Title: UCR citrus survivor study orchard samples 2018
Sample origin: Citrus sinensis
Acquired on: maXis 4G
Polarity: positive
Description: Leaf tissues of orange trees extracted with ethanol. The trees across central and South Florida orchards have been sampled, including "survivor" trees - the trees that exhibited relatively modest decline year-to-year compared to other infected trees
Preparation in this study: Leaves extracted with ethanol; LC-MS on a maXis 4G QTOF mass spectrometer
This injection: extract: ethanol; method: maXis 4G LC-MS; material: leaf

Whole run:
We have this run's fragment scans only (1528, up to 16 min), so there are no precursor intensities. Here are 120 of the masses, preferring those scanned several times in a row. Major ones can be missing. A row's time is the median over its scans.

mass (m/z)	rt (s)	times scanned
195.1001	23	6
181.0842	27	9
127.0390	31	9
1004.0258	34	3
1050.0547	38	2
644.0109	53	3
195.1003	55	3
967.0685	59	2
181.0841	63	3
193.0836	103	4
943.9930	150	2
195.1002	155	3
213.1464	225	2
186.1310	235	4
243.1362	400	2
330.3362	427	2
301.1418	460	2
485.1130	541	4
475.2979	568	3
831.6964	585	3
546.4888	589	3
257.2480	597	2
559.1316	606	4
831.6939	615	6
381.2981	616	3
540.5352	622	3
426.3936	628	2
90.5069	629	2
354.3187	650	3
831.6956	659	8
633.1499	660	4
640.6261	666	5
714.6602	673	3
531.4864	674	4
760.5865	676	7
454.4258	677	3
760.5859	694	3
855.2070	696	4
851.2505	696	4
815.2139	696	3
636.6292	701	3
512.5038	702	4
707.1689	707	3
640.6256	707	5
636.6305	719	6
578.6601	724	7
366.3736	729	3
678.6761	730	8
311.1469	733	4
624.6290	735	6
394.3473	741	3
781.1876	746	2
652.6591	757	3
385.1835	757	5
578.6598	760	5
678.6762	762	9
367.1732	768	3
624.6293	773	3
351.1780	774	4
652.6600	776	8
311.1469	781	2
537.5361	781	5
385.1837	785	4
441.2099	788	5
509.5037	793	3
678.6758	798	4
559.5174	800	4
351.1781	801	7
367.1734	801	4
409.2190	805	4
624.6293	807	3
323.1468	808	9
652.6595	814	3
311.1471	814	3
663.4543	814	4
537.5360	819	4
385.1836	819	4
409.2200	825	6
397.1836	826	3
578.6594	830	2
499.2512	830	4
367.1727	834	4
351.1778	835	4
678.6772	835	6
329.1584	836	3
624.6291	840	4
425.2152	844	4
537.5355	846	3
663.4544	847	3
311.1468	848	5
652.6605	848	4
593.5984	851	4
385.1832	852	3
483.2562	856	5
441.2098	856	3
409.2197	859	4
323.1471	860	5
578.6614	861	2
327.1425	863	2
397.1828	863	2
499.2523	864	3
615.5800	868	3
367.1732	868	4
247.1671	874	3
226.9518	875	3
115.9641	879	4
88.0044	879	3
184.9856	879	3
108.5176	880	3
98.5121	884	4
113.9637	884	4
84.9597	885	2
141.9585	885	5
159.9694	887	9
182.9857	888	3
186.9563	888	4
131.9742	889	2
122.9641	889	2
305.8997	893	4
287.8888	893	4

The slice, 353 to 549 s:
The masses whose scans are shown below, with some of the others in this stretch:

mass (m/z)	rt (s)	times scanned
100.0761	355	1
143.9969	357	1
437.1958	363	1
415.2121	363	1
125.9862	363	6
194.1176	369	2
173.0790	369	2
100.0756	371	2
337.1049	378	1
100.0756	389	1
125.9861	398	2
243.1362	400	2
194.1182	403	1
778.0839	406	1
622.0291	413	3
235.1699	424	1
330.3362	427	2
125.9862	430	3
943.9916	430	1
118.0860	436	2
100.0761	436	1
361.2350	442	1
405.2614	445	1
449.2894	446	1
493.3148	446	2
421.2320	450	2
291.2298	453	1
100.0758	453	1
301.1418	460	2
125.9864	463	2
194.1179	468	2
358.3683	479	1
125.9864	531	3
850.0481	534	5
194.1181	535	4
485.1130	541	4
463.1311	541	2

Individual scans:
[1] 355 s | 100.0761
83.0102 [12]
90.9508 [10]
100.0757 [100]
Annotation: Best ion formula, uncertain: C5H10NO+. A better scan would help confirm this.

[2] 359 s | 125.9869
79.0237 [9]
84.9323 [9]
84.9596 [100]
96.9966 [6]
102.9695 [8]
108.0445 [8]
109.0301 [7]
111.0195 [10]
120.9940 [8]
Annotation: Likely inorganic or metal-containing ion.

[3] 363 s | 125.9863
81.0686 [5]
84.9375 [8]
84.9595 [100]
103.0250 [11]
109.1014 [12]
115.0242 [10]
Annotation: Likely inorganic or metal-containing ion. A better scan would help confirm this.

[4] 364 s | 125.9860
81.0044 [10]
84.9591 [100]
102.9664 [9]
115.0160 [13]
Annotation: Likely inorganic or metal-containing ion. A better scan would help confirm this.

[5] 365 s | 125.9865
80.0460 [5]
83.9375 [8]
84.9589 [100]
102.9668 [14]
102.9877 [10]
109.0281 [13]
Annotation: Probably not a sample metabolite as such: calcium adduct ion, CaC3H4NO2+.

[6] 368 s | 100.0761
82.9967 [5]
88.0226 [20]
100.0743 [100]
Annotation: Best ion formula, uncertain: C5H10NO+. Another ion of the same compound would help confirm this.

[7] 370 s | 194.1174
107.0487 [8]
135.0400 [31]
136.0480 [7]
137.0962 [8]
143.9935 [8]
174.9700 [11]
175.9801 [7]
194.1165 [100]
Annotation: Fragment formulas: 137.0962 C9H13O+, 107.0487 C7H7O+. Best ion formula, uncertain: C11H16NO2+.

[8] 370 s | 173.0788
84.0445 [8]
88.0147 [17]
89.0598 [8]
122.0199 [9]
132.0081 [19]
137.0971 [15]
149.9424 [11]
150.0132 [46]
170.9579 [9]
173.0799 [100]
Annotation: By mass alone: 89.0598 C4H9O2+. Possible markers: 89.0598 (polyethylene glycol unit).

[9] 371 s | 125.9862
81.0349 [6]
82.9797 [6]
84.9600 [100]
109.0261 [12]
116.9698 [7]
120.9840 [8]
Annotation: Probably not a sample metabolite as such: calcium adduct ion, CaC3H4NO2+.

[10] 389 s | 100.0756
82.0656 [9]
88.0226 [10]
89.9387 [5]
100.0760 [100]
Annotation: Losses from the precursor: H2O to 82.0656. The ion is C5H10NO+.

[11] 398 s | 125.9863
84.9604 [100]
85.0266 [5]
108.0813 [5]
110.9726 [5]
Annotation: Probably not a sample metabolite as such: calcium adduct ion, CaC3H4NO2+.

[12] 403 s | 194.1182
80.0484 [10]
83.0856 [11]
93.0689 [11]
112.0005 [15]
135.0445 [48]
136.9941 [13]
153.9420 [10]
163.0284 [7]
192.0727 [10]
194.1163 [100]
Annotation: Losses from the precursor: C3H9N to 135.0445. By mass alone: 83.0856 C6H11+.

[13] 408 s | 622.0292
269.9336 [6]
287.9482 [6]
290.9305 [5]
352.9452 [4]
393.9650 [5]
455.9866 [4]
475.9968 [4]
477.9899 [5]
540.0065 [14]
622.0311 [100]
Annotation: No confident match or formula.

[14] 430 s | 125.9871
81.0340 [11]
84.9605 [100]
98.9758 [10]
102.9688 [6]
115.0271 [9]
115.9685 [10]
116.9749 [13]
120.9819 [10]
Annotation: Likely inorganic or metal-containing ion.

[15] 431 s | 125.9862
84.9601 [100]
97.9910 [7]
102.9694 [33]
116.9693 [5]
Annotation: Likely inorganic or metal-containing ion. A better scan would help confirm this.

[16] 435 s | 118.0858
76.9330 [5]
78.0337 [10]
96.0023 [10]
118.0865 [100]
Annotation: Best ion formula, uncertain: C5H12NO2+. A better scan would help confirm this.

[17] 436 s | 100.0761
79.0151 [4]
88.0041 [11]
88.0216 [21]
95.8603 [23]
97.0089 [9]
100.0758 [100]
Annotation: Best ion formula, uncertain: C5H10NO+. Another ion of the same compound would help confirm this.

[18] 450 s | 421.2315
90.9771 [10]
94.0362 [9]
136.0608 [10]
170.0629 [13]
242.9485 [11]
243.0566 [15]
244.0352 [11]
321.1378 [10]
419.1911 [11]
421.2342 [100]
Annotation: Best ion formula, uncertain: C18H39NaO7P+. A better scan would help confirm this.

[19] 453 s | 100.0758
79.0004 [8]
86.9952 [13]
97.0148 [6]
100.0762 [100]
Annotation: Best ion formula, uncertain: C5H10NO+.

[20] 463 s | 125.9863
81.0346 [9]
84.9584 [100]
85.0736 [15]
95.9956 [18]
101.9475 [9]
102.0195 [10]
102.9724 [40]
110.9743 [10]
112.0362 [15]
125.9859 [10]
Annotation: Likely inorganic or metal-containing ion.

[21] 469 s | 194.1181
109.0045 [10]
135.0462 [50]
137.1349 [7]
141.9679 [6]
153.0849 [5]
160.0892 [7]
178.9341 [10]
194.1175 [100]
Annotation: Best ion formula, uncertain: C11H16NO2+. A better scan would help confirm this.

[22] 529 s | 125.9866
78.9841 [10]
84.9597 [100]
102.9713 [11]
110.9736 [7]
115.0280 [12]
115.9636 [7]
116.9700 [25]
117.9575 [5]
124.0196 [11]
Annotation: Likely inorganic or metal-containing ion.

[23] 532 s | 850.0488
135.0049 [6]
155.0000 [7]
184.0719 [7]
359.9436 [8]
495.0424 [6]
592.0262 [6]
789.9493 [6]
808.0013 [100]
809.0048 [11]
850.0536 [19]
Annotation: Losses from the precursor: C3H6 to 808.0013.

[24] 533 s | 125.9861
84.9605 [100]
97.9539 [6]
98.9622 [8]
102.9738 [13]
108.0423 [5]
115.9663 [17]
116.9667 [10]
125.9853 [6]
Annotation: Probably not a sample metabolite as such: calcium adduct ion, CaC3H4NO2+.

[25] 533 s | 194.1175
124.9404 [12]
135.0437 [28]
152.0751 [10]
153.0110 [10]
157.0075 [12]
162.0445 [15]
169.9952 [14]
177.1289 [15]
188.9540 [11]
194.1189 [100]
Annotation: Losses from the precursor: C3H9N to 135.0437. Best ion formula, uncertain: C11H16NO2+.

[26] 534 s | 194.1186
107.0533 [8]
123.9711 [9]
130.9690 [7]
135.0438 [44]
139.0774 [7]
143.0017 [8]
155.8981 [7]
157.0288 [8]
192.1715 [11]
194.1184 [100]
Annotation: Losses from the precursor: C3H9N to 135.0438. Best ion formula, uncertain: C11H16NO2+. A better scan would help confirm this.

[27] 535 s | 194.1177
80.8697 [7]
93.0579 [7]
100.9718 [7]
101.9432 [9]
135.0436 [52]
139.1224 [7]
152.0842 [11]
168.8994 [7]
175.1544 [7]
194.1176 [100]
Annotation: Losses from the precursor: C3H9N to 135.0436. C11H16NO2+; most likely C11H15NO2 as [M+H]+. No structure assigned.

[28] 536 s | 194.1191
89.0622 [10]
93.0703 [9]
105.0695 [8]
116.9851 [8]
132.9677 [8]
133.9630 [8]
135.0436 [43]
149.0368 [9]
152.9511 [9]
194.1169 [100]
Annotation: By mass alone: 105.0695 C8H9+, 93.0703 C7H9+.

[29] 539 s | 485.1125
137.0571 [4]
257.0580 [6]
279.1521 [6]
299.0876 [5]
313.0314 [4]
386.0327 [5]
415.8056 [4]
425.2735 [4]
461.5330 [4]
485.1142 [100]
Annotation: The ion is C23H21F3N2NaO3S+. Another ion of the same compound would help confirm this.

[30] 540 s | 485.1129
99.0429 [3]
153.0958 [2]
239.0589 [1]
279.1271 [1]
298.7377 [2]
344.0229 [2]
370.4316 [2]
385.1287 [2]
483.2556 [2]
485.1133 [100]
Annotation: The ion is C23H21F3N2NaO3S+. Another ion of the same compound would help confirm this.

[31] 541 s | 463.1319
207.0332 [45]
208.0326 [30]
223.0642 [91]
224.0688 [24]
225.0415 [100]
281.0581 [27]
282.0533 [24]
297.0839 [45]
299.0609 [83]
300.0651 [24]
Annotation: Likely siloxane background ion.

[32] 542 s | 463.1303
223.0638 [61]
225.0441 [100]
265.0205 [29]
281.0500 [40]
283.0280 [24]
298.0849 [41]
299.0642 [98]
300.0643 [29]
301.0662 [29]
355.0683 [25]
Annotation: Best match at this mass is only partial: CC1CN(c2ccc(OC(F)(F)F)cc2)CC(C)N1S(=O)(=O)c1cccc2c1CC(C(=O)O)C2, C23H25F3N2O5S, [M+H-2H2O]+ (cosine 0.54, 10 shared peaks).

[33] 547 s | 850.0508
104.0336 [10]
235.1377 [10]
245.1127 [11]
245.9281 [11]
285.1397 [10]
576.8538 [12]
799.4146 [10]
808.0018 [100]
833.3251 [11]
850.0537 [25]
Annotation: Losses from the precursor: C3H6 to 808.0018. By mass alone: 104.0336 C3H6NO3+.

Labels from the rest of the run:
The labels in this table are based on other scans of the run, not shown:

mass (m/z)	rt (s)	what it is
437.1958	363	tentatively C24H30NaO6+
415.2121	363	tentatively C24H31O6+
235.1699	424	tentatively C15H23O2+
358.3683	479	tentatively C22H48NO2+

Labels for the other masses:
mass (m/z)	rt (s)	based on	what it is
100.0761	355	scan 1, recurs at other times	tentatively C5H10NO+ (perhaps background, or a peak's tail)
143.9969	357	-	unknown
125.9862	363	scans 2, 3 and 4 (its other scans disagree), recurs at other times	probably an inorganic or metal-containing ion (perhaps background, or a peak's tail)
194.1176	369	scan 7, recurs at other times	tentatively C11H16NO2+ (perhaps background, or a peak's tail)
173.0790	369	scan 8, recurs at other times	unknown (perhaps background, or a peak's tail)
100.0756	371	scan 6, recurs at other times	tentatively C5H10NO+ (perhaps background, or a peak's tail)
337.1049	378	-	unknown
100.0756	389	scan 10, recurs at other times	probably C5H10NO+ (perhaps background, or a peak's tail)
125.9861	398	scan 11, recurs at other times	probably a calcium adduct ion (perhaps background, or a peak's tail)
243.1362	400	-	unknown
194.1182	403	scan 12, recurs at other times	unknown (perhaps background, or a peak's tail)
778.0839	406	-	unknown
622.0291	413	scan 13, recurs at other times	unknown (perhaps background, or a peak's tail)
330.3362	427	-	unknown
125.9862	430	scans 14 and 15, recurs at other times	probably an inorganic or metal-containing ion (perhaps background, or a peak's tail)
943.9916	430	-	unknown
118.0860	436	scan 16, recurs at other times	tentatively C5H12NO2+ (perhaps background, or a peak's tail)
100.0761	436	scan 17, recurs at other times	tentatively C5H10NO+ (perhaps background, or a peak's tail)
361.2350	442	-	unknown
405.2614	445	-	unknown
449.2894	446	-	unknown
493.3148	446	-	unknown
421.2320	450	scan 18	tentatively C18H39NaO7P+
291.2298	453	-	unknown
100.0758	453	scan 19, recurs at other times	tentatively C5H10NO+ (perhaps background, or a peak's tail)
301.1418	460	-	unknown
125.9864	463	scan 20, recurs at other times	probably an inorganic or metal-containing ion (perhaps background, or a peak's tail)
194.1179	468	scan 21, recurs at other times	tentatively C11H16NO2+ (perhaps background, or a peak's tail)
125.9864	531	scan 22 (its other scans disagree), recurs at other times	probably an inorganic or metal-containing ion (perhaps background, or a peak's tail)
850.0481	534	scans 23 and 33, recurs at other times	unknown (perhaps background, or a peak's tail)
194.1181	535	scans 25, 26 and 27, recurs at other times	probably C11H15NO2 [M+H]+ (perhaps background, or a peak's tail)
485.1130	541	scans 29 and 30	probably C23H21F3N2NaO3S+
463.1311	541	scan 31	probably a siloxane background ion